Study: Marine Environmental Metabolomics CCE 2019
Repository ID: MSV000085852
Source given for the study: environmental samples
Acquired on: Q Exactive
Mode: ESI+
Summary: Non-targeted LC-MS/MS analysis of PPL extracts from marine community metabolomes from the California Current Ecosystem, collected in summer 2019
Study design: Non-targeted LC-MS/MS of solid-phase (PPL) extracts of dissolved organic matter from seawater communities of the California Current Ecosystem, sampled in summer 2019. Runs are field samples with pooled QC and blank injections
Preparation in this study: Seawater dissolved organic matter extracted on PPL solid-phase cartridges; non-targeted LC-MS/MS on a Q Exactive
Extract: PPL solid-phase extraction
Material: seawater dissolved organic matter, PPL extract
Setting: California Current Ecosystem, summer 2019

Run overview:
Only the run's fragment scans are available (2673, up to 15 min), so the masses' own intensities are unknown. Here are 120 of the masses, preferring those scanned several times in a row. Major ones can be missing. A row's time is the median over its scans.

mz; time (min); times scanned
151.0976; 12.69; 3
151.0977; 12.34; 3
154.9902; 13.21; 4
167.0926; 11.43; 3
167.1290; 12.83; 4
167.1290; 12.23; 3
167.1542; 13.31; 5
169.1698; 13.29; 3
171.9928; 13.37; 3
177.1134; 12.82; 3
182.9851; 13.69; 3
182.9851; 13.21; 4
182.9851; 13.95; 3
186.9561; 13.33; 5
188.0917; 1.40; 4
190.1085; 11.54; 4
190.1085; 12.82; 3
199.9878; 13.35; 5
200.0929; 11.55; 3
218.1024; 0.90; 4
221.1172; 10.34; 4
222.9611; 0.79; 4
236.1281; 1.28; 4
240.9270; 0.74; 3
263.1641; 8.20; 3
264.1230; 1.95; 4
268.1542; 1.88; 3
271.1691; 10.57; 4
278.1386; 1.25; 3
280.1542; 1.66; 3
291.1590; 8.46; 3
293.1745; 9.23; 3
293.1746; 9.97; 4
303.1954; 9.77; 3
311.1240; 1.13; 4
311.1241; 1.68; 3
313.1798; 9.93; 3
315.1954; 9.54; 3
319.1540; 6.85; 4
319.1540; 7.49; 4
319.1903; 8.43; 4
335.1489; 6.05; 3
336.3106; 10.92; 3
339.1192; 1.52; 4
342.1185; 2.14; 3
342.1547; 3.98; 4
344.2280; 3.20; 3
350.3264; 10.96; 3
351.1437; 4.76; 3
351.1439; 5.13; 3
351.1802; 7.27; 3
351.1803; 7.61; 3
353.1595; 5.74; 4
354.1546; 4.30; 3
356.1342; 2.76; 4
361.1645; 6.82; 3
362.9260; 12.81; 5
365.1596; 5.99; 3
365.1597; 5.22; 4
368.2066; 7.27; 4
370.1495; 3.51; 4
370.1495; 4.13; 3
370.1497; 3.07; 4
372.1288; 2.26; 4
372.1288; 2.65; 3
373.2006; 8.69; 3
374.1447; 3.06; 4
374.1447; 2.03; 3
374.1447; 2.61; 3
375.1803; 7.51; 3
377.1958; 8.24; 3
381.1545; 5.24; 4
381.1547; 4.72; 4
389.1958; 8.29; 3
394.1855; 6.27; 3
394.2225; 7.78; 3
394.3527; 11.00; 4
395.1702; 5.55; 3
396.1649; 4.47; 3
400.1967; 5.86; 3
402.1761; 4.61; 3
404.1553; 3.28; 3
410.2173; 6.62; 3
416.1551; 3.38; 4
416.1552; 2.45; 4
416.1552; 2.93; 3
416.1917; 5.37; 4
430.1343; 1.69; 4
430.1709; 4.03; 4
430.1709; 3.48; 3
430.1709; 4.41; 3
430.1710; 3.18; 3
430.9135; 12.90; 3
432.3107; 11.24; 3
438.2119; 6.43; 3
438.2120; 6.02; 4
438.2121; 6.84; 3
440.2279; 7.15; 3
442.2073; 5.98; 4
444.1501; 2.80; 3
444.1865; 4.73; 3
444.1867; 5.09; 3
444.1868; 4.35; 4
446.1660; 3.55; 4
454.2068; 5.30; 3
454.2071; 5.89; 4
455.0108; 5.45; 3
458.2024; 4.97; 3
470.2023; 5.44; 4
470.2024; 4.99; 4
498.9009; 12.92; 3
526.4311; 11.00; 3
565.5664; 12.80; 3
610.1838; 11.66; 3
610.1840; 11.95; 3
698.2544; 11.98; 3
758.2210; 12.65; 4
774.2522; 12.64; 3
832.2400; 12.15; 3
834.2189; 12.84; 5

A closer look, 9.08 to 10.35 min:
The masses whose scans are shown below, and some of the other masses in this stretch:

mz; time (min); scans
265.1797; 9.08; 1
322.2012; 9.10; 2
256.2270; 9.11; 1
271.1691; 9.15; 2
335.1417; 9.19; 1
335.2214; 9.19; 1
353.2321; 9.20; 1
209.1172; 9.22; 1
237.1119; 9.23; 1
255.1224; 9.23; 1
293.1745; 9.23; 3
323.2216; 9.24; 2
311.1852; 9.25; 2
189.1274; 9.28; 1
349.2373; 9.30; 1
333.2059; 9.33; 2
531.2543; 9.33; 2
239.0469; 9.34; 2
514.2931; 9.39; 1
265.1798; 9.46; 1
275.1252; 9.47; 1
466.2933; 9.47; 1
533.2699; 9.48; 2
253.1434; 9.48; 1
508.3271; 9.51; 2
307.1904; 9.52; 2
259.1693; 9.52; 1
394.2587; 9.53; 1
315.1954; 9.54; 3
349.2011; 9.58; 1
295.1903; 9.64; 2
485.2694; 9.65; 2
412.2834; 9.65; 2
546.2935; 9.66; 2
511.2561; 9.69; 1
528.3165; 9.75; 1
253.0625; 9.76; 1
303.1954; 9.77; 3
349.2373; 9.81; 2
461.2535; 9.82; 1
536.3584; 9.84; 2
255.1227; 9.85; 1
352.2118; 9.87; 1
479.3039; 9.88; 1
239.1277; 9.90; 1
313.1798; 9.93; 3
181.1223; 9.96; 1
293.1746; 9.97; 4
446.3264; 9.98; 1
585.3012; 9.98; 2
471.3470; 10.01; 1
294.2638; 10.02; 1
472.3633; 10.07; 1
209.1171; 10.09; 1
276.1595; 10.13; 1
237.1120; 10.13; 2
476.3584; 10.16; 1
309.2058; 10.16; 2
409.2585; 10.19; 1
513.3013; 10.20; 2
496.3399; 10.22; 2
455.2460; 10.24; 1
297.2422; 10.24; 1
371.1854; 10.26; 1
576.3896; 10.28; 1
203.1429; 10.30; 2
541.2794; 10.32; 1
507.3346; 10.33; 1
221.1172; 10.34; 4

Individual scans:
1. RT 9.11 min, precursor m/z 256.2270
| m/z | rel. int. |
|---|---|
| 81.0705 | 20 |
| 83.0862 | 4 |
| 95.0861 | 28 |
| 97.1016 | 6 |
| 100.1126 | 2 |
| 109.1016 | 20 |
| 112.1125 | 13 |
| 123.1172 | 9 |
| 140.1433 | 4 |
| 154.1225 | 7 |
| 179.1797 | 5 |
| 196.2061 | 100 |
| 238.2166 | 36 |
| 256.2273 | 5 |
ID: Composition C15H30NO2+; not identified further.
Annotated peaks: 81.0705: C6H9+ | 83.0862: C6H11+ | 95.0861: C7H11+ | 97.1016: C7H13+ | 109.1016: C8H13+ | 112.1125: C7H14N+ | 123.1172: C9H15+ | 140.1433: C9H18N+ | 154.1225: C9H16NO+ | 179.1797: C13H23+ (loss of C2H7NO2) | 196.2061: C13H26N+ (loss of C2H4O2) | 238.2166: C15H28NO+ (loss of H2O) | 256.2273: C15H30NO2+ (precursor)

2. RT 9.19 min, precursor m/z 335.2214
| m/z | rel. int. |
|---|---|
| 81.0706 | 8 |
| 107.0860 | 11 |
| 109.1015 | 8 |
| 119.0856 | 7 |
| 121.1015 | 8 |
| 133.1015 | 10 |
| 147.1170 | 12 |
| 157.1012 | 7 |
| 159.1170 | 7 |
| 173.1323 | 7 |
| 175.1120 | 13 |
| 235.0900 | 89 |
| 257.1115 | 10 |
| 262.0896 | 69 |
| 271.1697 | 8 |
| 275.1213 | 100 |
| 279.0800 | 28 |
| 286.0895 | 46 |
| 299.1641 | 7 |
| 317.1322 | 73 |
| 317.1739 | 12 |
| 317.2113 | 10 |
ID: C20H31O4+; most likely C20H30O4 as [M+H]+. No structure assigned. Much of the strong signal is not assigned to this ion.

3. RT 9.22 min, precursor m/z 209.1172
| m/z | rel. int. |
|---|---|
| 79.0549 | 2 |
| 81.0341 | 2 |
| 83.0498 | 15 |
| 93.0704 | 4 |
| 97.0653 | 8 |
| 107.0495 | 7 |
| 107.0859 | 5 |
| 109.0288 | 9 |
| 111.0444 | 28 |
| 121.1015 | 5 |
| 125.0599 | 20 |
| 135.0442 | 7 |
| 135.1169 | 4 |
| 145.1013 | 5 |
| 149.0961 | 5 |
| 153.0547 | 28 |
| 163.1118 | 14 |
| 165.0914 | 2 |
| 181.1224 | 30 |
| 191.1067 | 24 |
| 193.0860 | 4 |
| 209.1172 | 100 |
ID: Composition C12H17O3+; not identified further.
Annotated peaks: 79.0549: C6H7+ | 81.0341: C5H5O+ | 83.0498: C5H7O+ | 93.0704: C7H9+ | 97.0653: C6H9O+ | 107.0495: C7H7O+ | 107.0859: C8H11+ | 109.0288: C6H5O2+ | 111.0444: C6H7O2+ (loss of C6H10O) | 121.1015: C9H13+ (loss of C3H4O3) | 125.0599: C7H9O2+ (loss of C5H8O) | 135.0442: C8H7O2+ (loss of C4H10O) | 135.1169: C10H15+ (loss of C2H2O3) | 149.0961: C10H13O+ (loss of C2H4O2) | 153.0547: C8H9O3+ (loss of C4H8) | 163.1118: C11H15O+ (loss of CH2O2) | 165.0914: C10H13O2+ (loss of C2H4O) | 181.1224: C11H17O2+ (loss of CO) | 191.1067: C12H15O2+ (loss of H2O) | 193.0860: C11H13O3+ (loss of CH4) | 209.1172: C12H17O3+ (precursor)

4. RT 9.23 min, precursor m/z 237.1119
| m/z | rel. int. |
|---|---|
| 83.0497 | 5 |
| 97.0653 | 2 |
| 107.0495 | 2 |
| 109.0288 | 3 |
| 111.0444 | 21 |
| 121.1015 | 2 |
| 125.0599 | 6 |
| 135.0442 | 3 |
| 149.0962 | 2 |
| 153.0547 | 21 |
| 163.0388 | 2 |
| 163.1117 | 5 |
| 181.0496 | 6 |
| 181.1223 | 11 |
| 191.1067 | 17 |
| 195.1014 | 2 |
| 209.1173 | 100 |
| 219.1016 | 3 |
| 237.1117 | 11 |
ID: Composition C13H17O4+; not identified further.
Structure candidates for C13H16O4 [M+H]+, most likely first: 0.06 CC1(C)CC(=O)C2=C(C1)OC1OC(=O)CC21C | 0.06 CC1(C)CC(=O)C2=C(C1)OC1(CCC(=O)O1)C2 | 0.88 none of these
Annotated peaks: 83.0497: C5H7O+ | 111.0444: C6H7O2+ | 125.0599: C7H9O2+ | 153.0547: C8H9O3+ (loss of C5H8O) | 163.1117: C11H15O+ (loss of C2H2O3) | 181.0496: C9H9O4+ (loss of C4H8) | 181.1223: C11H17O2+ (loss of C2O2) | 191.1067: C12H15O2+ (loss of CH2O2) | 209.1173: C12H17O3+ (loss of CO) | 237.1117: C13H17O4+ (precursor)

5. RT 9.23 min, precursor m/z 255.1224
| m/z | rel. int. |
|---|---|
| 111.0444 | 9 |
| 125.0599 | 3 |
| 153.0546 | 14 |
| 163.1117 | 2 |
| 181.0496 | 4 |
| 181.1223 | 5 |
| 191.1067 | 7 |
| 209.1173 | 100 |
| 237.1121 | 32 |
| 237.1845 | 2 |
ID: C13H19O5+; most likely C13H18O5 as [M+H]+. No structure assigned.
Structure candidates for C13H18O5 [M+H]+, most likely first: 0.26 CC(=O)C(CC(=O)O)C1=C(O)CC(C)(C)CC1=O | 0.22 CC1(C)CC(=O)C(=C(O)CCCC(=O)O)C(=O)C1 | 0.09 CC1(C)CC2(C)CC(=O)C1C(C(=O)O)C2C(=O)O | 0.43 none of these
Annotated peaks: 111.0444: C6H7O2+ | 153.0546: C8H9O3+ | 181.1223: C11H17O2+ (loss of C2H2O3) | 191.1067: C12H15O2+ (loss of CH2O2 + H2O) | 209.1173: C12H17O3+ (loss of CH2O2) | 237.1121: C13H17O4+ (loss of H2O)

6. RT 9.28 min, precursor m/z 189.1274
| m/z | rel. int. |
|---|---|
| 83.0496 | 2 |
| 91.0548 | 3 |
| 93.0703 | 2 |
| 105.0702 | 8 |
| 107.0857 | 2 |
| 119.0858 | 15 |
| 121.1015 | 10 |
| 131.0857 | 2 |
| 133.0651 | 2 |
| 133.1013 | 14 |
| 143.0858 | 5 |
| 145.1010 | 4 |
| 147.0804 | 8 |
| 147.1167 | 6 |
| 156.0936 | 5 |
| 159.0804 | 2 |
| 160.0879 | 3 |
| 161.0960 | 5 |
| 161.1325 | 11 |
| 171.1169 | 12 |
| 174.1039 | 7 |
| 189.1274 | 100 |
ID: Composition C13H17O+; not identified further.
Annotated peaks: 83.0496: C5H7O+ | 91.0548: C7H7+ (loss of C6H10O) | 93.0703: C7H9+ (loss of C6H8O) | 105.0702: C8H9+ (loss of C5H8O) | 107.0857: C8H11+ (loss of C5H6O) | 119.0858: C9H11+ (loss of C4H6O) | 121.1015: C9H13+ (loss of C4H4O) | 131.0857: C10H11+ (loss of C3H6O) | 133.0651: C9H9O+ (loss of C4H8) | 143.0858: C11H11+ (loss of C2H6O) | 147.0804: C10H11O+ (loss of C3H6) | 147.1167: C11H15+ (loss of C2H2O) | 156.0936: C12H12+• | 159.0804: C11H11O+ (loss of C2H6) | 160.0879: C11H12O+• | 161.0960: C11H13O+ (loss of C2H4) | 161.1325: C12H17+ (loss of CO) | 171.1169: C13H15+ (loss of H2O) | 174.1039: C12H14O+• | 189.1274: C13H17O+ (precursor)

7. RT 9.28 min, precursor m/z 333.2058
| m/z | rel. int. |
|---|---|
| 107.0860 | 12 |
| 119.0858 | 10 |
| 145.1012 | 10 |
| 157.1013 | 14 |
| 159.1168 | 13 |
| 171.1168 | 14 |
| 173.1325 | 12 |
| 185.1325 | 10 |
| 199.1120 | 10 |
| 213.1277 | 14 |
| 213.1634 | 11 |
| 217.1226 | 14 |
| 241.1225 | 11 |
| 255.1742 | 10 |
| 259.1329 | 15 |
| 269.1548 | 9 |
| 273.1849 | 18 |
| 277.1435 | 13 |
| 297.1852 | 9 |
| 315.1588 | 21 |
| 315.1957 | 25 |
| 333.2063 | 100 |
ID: Composition C20H29O4+; not identified further.
Annotated peaks: 107.0860: C8H11+ | 119.0858: C9H11+ | 159.1168: C12H15+ | 171.1168: C13H15+ | 173.1325: C13H17+ | 185.1325: C14H17+ | 199.1120: C14H15O+ | 213.1277: C15H17O+ | 217.1226: C14H17O2+ | 255.1742: C18H23O+ (loss of C2H6O3) | 259.1329: C16H19O3+ (loss of C4H10O) | 269.1548: C18H21O2+ | 273.1849: C18H25O2+ (loss of C2H4O2) | 277.1435: C16H21O4+ (loss of C4H8) | 297.1852: C20H25O2+ (loss of 2 H2O) | 315.1957: C20H27O3+ (loss of H2O) | 333.2063: C20H29O4+ (precursor)

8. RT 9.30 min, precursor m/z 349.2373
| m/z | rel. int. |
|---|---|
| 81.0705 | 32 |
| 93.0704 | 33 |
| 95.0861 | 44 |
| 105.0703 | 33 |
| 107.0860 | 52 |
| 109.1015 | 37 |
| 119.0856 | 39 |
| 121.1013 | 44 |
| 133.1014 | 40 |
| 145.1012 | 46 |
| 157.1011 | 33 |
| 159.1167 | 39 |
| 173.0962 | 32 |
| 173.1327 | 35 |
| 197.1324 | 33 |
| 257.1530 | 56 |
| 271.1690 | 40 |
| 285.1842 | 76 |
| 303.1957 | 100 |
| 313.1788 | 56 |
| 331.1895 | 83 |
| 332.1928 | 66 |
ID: Composition C21H33O4+; not identified further.
Structure candidates for C21H32O4 [M+H]+, most likely first: 0.15 Alfadolone, CC12CC(=O)C3C(CCC4CC(O)CCC43C)C1CCC2C(=O)CO | 0.85 none of these
Annotated peaks: 81.0705: C6H9+ | 93.0704: C7H9+ | 95.0861: C7H11+ | 105.0703: C8H9+ | 107.0860: C8H11+ | 109.1015: C8H13+ | 119.0856: C9H11+ | 121.1013: C9H13+ | 159.1167: C12H15+ | 173.0962: C12H13O+ | 173.1327: C13H17+ | 303.1957: C19H27O3+ (loss of C2H6O)

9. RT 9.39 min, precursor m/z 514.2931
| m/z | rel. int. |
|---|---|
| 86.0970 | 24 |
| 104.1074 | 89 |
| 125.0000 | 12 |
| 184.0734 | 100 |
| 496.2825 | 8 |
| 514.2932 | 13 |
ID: LPC 18:5, C26H44NO7P, [M+H]+; lysophosphatidylcholine by its class-specific fragments. The chain is known only by its carbons and double bonds.
Annotated peaks: 86.0970: C5H12N+ | 104.1074: C5H14NO+ | 125.0000: C2H6O4P+ | 184.0734: C5H15NO4P+ | 496.2825: C26H43NO6P+ (loss of H2O) | 514.2932: C26H45NO7P+ (precursor)

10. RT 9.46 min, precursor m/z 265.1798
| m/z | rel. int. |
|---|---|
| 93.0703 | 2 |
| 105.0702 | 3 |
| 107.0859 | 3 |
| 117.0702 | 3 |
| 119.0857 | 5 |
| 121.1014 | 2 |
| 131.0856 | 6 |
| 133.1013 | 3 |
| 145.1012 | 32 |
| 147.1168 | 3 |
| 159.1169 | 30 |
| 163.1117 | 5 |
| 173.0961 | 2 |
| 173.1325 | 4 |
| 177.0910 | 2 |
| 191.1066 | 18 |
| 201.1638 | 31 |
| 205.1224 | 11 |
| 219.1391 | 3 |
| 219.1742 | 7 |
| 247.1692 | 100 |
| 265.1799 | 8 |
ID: C16H25O3+; most likely C16H24O3 as [M+H]+. No structure assigned.
Annotated peaks: 119.0857: C9H11+ | 131.0856: C10H11+ | 159.1169: C12H15+ | 163.1117: C11H15O+ | 191.1066: C12H15O2+ (loss of C4H10O) | 201.1638: C15H21+ (loss of CH2O2 + H2O) | 205.1224: C13H17O2+ (loss of C3H8O) | 219.1742: C15H23O+ (loss of CH2O2) | 247.1692: C16H23O2+ (loss of H2O) | 265.1799: C16H25O3+ (precursor)

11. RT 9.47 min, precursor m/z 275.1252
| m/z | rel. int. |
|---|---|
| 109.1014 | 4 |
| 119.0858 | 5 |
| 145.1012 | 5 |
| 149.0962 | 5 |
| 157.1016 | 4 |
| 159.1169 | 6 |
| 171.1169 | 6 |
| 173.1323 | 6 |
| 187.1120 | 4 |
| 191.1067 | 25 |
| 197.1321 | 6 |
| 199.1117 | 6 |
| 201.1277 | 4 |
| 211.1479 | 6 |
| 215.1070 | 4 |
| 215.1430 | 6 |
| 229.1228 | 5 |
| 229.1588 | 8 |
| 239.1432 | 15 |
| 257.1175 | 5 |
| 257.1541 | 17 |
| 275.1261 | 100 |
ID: C14H20NaO4+; most likely C14H20O4 as [M+Na]+. No structure assigned. Another ion of the same compound would help confirm this.
Annotated peaks: 109.1014: C8H13+ | 119.0858: C9H11+ | 149.0962: C10H13O+ | 159.1169: C12H15+ | 171.1169: C13H15+ | 173.1323: C13H17+ | 187.1120: C13H15O+ | 191.1067: C12H15O2+ (loss of C2H5NaO2) | 199.1117: C14H15O+ | 201.1277: C14H17O+ | 215.1070: C14H15O2+ | 275.1261: C14H20NaO4+ (precursor)

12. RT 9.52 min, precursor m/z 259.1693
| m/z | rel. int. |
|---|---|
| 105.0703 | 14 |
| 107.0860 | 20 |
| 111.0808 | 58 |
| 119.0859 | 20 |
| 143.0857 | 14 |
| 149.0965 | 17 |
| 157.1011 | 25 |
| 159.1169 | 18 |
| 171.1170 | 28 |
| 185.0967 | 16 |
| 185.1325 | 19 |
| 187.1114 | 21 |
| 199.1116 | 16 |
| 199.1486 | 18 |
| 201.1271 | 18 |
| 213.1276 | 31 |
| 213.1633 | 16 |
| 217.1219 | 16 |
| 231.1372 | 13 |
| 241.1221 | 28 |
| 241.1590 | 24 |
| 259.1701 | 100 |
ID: Composition C17H23O2+; not identified further.
Annotated peaks: 105.0703: C8H9+ | 107.0860: C8H11+ | 111.0808: C7H11O+ | 119.0859: C9H11+ | 143.0857: C11H11+ | 149.0965: C10H13O+ | 159.1169: C12H15+ | 171.1170: C13H15+ (loss of C4H8O2) | 185.0967: C13H13O+ (loss of C4H10O) | 185.1325: C14H17+ (loss of C3H6O2) | 187.1114: C13H15O+ (loss of C4H8O) | 199.1116: C14H15O+ (loss of C3H8O) | 199.1486: C15H19+ (loss of C2H4O2) | 201.1271: C14H17O+ (loss of C3H6O) | 213.1276: C15H17O+ (loss of C2H6O) | 241.1590: C17H21O+ (loss of H2O) | 259.1701: C17H23O2+ (precursor)

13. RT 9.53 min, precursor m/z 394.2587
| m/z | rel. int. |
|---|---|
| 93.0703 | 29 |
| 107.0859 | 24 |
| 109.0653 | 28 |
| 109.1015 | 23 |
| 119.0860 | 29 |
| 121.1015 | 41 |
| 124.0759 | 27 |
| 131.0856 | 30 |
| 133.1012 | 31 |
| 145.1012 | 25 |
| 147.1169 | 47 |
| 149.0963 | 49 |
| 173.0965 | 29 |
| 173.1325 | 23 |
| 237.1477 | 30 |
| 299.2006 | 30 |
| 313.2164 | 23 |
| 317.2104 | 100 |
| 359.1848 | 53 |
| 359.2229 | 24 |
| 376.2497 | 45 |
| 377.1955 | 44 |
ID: Composition C22H36NO5+; not identified further.
Annotated peaks: 93.0703: C7H9+ | 107.0859: C8H11+ | 109.0653: C7H9O+ | 109.1015: C8H13+ | 119.0860: C9H11+ | 121.1015: C9H13+ | 124.0759: C7H10NO+ | 131.0856: C10H11+ | 147.1169: C11H15+ | 149.0963: C10H13O+ | 173.0965: C12H13O+ | 173.1325: C13H17+ | 299.2006: C20H27O2+ | 313.2164: C21H29O2+ | 359.2229: C22H31O4+ (loss of H2O + NH3) | 376.2497: C22H34NO4+ (loss of H2O)

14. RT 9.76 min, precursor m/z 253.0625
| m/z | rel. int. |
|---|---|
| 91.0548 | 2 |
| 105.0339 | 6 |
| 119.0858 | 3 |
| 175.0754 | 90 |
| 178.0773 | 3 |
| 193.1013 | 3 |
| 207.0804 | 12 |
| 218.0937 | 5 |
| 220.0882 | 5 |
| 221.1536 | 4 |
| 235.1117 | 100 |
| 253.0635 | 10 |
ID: Best ion formula, uncertain: C13H14ClO3+. This scan alone may not settle the call.

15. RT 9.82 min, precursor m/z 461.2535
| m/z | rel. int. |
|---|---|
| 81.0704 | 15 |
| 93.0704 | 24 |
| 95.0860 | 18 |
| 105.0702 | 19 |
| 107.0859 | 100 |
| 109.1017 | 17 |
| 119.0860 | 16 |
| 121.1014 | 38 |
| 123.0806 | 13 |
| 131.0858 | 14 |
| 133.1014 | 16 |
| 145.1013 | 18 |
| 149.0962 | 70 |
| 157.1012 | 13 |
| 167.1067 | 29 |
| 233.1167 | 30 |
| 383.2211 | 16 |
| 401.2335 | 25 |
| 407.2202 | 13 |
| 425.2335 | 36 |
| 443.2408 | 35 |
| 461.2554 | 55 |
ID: Composition C26H37O7+; not identified further.
Annotated peaks: 81.0704: C6H9+ | 93.0704: C7H9+ | 95.0860: C7H11+ | 105.0702: C8H9+ | 107.0859: C8H11+ | 109.1017: C8H13+ | 119.0860: C9H11+ | 121.1014: C9H13+ | 123.0806: C8H11O+ | 131.0858: C10H11+ | 149.0962: C10H13O+ | 167.1067: C10H15O2+ | 401.2335: C24H33O5+ (loss of C2H4O2) | 425.2335: C26H33O5+ (loss of 2 H2O) | 461.2554: C26H37O7+ (precursor)

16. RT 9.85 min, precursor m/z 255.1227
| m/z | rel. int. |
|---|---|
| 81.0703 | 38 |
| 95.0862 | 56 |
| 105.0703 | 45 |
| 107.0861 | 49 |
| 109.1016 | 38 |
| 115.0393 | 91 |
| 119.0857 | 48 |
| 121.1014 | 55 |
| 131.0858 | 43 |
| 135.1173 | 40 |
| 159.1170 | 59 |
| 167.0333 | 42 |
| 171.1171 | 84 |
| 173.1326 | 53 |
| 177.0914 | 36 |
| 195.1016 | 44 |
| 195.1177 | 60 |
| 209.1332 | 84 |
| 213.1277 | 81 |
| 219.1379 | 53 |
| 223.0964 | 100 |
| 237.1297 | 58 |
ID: C13H19O5+; most likely C13H18O5 as [M+H]+. No structure assigned.
Annotated peaks: 81.0703: C6H9+ | 95.0862: C7H11+ | 105.0703: C8H9+ | 107.0861: C8H11+ | 109.1016: C8H13+ | 115.0393: C5H7O3+ | 119.0857: C9H11+ | 121.1014: C9H13+ | 131.0858: C10H11+ | 135.1173: C10H15+ | 159.1170: C12H15+ (loss of CH4O5) | 177.0914: C11H13O2+ (loss of C2H6O3) | 195.1016: C11H15O3+ (loss of C2H4O2) | 223.0964: C12H15O4+ (loss of CH4O)

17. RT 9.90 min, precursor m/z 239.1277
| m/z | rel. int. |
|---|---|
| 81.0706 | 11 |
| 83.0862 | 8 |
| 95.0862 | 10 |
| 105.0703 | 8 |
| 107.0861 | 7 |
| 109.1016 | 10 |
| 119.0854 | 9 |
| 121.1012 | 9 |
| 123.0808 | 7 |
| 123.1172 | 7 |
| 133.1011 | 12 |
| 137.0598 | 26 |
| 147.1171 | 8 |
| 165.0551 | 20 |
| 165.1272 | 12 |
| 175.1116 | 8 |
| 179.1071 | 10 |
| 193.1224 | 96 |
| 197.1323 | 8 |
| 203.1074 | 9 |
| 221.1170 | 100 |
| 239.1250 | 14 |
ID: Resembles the [M+H]+ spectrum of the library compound (CC(C(=O)O)=C1CCC2(C)CCC(=O)C(C)C2C1=O, m/z 265.1434); the precursor differs by -C2H2. That gives C13H18O4 ([M+H]+). The formula is firmer than the structure.
Annotated peaks: 81.0706: C6H9+ | 95.0862: C7H11+ | 105.0703: C8H9+ | 107.0861: C8H11+ | 109.1016: C8H13+ | 119.0854: C9H11+ | 121.1012: C9H13+ | 123.0808: C8H11O+ | 123.1172: C9H15+ | 147.1171: C11H15+ (loss of C2H4O4) | 165.1272: C11H17O+ (loss of C2H2O3) | 175.1116: C12H15O+ (loss of CH2O2 + H2O) | 179.1071: C11H15O2+ (loss of C2H4O2) | 193.1224: C12H17O2+ (loss of CH2O2) | 203.1074: C13H15O2+ (loss of 2 H2O) | 221.1170: C13H17O3+ (loss of H2O)

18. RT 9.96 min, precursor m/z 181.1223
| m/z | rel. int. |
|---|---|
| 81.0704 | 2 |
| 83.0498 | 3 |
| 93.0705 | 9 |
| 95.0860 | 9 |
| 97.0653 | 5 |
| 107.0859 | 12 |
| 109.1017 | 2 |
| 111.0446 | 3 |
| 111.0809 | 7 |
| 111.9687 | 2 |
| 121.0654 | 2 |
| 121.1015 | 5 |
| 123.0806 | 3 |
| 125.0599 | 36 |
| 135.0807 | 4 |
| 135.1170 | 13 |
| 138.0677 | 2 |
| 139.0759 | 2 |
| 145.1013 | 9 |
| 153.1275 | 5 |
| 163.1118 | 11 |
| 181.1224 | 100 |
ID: C11H17O2+; most likely C11H16O2 as [M+H]+. No structure assigned.
Annotated peaks: 81.0704: C6H9+ | 83.0498: C5H7O+ (loss of C6H10O) | 93.0705: C7H9+ (loss of C4H8O2) | 95.0860: C7H11+ (loss of C4H6O2) | 97.0653: C6H9O+ (loss of C5H8O) | 107.0859: C8H11+ (loss of C3H6O2) | 109.1017: C8H13+ (loss of C3H4O2) | 111.0446: C6H7O2+ (loss of C5H10) | 111.0809: C7H11O+ (loss of C4H6O) | 121.0654: C8H9O+ (loss of C3H8O) | 121.1015: C9H13+ (loss of C2H4O2) | 123.0806: C8H11O+ (loss of C3H6O) | 125.0599: C7H9O2+ (loss of C4H8) | 135.0807: C9H11O+ (loss of C2H6O) | 135.1170: C10H15+ (loss of CH2O2) | 139.0759: C8H11O2+ (loss of C3H6) | 153.1275: C10H17O+ (loss of CO) | 163.1118: C11H15O+ (loss of H2O) | 181.1224: C11H17O2+ (precursor)

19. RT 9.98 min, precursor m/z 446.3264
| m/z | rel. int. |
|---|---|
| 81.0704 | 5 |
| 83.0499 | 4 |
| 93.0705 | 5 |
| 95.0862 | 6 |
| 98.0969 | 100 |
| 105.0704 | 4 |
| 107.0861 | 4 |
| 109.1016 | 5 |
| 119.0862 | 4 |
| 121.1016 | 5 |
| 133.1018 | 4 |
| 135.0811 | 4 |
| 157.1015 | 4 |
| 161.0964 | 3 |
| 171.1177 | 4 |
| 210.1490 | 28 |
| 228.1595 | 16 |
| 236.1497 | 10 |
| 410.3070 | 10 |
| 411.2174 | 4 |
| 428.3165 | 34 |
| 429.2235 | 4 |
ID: Composition C27H44NO4+; not identified further.
Annotated peaks: 81.0704: C6H9+ | 93.0705: C7H9+ | 95.0862: C7H11+ | 98.0969: C6H12N+ | 105.0704: C8H9+ | 107.0861: C8H11+ | 109.1016: C8H13+ | 119.0862: C9H11+ | 121.1016: C9H13+ | 210.1490: C12H20NO2+ | 228.1595: C12H22NO3+ | 410.3070: C27H40NO2+ (loss of 2 H2O) | 428.3165: C27H42NO3+ (loss of H2O)

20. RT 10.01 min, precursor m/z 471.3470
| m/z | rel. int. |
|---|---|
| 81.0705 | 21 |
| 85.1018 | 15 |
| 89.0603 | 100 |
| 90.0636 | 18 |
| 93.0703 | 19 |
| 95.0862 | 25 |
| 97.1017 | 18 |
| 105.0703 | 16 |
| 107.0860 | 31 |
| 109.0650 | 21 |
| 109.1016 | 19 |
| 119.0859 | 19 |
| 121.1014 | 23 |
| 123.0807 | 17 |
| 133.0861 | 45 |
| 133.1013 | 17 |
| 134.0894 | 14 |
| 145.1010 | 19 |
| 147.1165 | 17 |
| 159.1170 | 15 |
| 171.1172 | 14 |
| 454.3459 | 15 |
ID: Composition C30H47O4+; not identified further. Likely class: Prenol lipids.
Annotated peaks: 81.0705: C6H9+ | 85.1018: C6H13+ | 93.0703: C7H9+ | 95.0862: C7H11+ | 97.1017: C7H13+ | 105.0703: C8H9+ | 107.0860: C8H11+ | 109.0650: C7H9O+ | 109.1016: C8H13+ | 119.0859: C9H11+ | 121.1014: C9H13+ | 123.0807: C8H11O+ | 147.1165: C11H15+ | 159.1170: C12H15+ | 171.1172: C13H15+ | 454.3459: C30H46O3+•

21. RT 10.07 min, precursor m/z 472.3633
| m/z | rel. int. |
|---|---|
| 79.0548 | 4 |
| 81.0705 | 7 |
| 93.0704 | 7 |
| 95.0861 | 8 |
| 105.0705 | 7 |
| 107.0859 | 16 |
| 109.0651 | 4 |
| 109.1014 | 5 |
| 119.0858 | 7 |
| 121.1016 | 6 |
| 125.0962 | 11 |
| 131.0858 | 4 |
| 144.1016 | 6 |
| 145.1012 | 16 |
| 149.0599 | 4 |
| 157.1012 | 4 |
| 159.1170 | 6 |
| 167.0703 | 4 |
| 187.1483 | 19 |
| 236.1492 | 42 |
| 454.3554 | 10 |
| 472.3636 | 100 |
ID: Fragments are those of a lyso-DGTS or lyso-DGTA betaine lipid. Mass fits LDGTS 16:1, C26H49NO6, as [M+H]+. The chain is known only by its carbons and double bonds.
Annotated peaks: 79.0548: C6H7+ | 81.0705: C6H9+ | 93.0704: C7H9+ | 95.0861: C7H11+ | 105.0705: C8H9+ | 107.0859: C8H11+ | 109.0651: C7H9O+ | 109.1014: C8H13+ | 119.0858: C9H11+ | 121.1016: C9H13+ | 125.0962: C8H13O+ | 131.0858: C10H11+ | 144.1016: C7H14NO2+ | 149.0599: C9H9O2+ | 159.1170: C12H15+ | 167.0703: C9H11O3+ | 187.1483: C14H19+ | 236.1492: C10H22NO5+ | 454.3554: C26H48NO5+ (loss of H2O) | 472.3636: C26H50NO6+ (precursor)

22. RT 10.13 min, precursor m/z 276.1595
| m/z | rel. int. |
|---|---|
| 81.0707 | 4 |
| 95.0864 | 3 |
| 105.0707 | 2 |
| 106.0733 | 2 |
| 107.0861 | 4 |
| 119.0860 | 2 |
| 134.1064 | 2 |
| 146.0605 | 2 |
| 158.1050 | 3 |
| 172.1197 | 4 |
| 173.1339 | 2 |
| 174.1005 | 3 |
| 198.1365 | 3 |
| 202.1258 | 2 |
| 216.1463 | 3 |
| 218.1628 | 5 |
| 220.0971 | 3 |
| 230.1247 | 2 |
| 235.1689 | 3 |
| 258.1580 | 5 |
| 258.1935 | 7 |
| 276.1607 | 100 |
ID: Composition C16H22NO3+; not identified further. Another ion of the same compound would help confirm this.

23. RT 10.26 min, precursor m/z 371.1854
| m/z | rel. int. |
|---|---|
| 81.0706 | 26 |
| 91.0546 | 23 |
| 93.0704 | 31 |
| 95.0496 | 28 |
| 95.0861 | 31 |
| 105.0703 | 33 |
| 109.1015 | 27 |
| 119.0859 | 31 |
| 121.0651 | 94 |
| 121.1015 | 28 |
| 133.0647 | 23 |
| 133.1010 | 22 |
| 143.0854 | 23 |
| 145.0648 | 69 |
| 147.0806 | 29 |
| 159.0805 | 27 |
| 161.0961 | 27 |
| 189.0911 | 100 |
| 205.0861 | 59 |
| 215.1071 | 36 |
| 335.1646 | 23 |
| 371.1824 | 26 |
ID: Composition C22H27O5+; not identified further.
Annotated peaks: 81.0706: C6H9+ | 91.0546: C7H7+ | 93.0704: C7H9+ | 95.0496: C6H7O+ | 95.0861: C7H11+ | 105.0703: C8H9+ | 109.1015: C8H13+ | 119.0859: C9H11+ | 121.0651: C8H9O+ | 121.1015: C9H13+ | 133.0647: C9H9O+ | 143.0854: C11H11+ | 145.0648: C10H9O+ | 147.0806: C10H11O+ | 159.0805: C11H11O+ | 161.0961: C11H13O+ | 189.0911: C12H13O2+ | 205.0861: C12H13O3+ | 215.1071: C14H15O2+ | 335.1646: C22H23O3+ (loss of 2 H2O) | 371.1824: C22H27O5+ (precursor)

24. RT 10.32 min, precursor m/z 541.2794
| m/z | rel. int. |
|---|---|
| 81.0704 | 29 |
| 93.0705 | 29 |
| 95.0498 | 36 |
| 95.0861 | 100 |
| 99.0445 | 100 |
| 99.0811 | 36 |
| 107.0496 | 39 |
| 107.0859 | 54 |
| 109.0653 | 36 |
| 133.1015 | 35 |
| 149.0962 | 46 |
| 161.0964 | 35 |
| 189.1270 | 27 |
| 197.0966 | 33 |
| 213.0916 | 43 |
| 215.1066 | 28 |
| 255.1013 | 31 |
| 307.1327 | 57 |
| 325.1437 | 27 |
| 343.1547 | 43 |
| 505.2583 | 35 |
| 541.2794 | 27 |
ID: Composition C31H41O8+; not identified further.
Annotated peaks: 81.0704: C6H9+ | 93.0705: C7H9+ | 95.0498: C6H7O+ | 95.0861: C7H11+ | 99.0445: C5H7O2+ | 99.0811: C6H11O+ | 107.0496: C7H7O+ | 107.0859: C8H11+ | 109.0653: C7H9O+ | 149.0962: C10H13O+ | 161.0964: C11H13O+ | 189.1270: C13H17O+ | 197.0966: C14H13O+ | 213.0916: C14H13O2+ | 215.1066: C14H15O2+ | 325.1437: C20H21O4+ | 343.1547: C20H23O5+ | 541.2794: C31H41O8+ (precursor)

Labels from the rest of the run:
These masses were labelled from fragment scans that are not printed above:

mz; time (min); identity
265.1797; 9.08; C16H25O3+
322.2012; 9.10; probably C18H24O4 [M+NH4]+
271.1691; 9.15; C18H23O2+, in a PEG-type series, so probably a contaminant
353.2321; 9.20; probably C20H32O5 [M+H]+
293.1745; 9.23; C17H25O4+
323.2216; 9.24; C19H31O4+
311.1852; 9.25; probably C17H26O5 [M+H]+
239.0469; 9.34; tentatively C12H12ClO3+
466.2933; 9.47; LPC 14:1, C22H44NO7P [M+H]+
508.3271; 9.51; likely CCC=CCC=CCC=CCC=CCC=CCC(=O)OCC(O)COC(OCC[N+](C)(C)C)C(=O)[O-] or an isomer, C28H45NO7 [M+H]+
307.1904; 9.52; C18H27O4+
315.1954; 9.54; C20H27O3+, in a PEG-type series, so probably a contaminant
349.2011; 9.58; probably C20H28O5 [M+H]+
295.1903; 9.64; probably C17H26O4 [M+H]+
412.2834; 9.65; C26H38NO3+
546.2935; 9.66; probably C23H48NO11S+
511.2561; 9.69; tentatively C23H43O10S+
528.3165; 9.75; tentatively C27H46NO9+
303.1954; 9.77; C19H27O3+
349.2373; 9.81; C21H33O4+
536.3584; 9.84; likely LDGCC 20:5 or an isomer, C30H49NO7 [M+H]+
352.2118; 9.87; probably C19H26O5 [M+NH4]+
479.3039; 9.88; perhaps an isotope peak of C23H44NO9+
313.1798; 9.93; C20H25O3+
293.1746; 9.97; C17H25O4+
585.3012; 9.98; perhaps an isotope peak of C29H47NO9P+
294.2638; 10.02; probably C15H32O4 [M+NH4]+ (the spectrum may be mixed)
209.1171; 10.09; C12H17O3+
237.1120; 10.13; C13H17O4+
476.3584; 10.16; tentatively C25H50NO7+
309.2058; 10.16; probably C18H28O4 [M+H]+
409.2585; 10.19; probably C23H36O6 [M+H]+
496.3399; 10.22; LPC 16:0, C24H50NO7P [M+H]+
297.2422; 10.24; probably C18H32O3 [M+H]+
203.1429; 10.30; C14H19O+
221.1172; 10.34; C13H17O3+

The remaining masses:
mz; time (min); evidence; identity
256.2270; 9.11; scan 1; C15H30NO2+
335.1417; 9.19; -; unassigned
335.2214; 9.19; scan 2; probably C20H30O4 [M+H]+ (the spectrum may be mixed)
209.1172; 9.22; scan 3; C12H17O3+
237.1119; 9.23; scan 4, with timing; probably [M+H-H2O]+ of the molecule that gives 255.1224 (C13H18O5)
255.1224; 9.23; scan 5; probably C13H18O5 [M+H]+
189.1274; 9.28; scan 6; C13H17O+
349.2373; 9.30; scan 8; C21H33O4+
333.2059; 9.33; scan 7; C20H29O4+
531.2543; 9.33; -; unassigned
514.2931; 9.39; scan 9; LPC 18:5, C26H44NO7P [M+H]+
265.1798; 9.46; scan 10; probably C16H24O3 [M+H]+
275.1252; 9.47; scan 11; probably C14H20O4 [M+Na]+
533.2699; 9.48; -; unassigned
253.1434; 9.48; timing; probably [M+H]+ of the molecule that gives 275.1252 (C14H20O4)
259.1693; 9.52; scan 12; C17H23O2+
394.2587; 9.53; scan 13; C22H36NO5+
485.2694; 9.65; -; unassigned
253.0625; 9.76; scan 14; tentatively C13H14ClO3+
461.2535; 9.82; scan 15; C26H37O7+
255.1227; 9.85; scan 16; probably C13H18O5 [M+H]+
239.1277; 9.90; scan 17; probably C13H18O4 [M+H]+
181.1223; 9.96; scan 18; probably C11H16O2 [M+H]+
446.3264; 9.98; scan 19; C27H44NO4+
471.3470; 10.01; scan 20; C30H47O4+
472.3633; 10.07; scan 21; LDGTS 16:1, C26H49NO6 [M+H]+
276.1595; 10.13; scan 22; probably C16H22NO3+
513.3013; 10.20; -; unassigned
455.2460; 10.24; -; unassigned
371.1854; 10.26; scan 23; C22H27O5+
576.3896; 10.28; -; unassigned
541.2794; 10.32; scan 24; C31H41O8+
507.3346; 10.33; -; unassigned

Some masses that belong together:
- At 9.23 min, 2 masses probably come from one molecule, C13H18O5: 255.1224 [M+H]+ and 237.1119 [M+H-H2O]+.
- At 9.47 min, 2 masses probably come from one molecule, C14H20O4: 275.1252 [M+Na]+ and 253.1434 [M+H]+.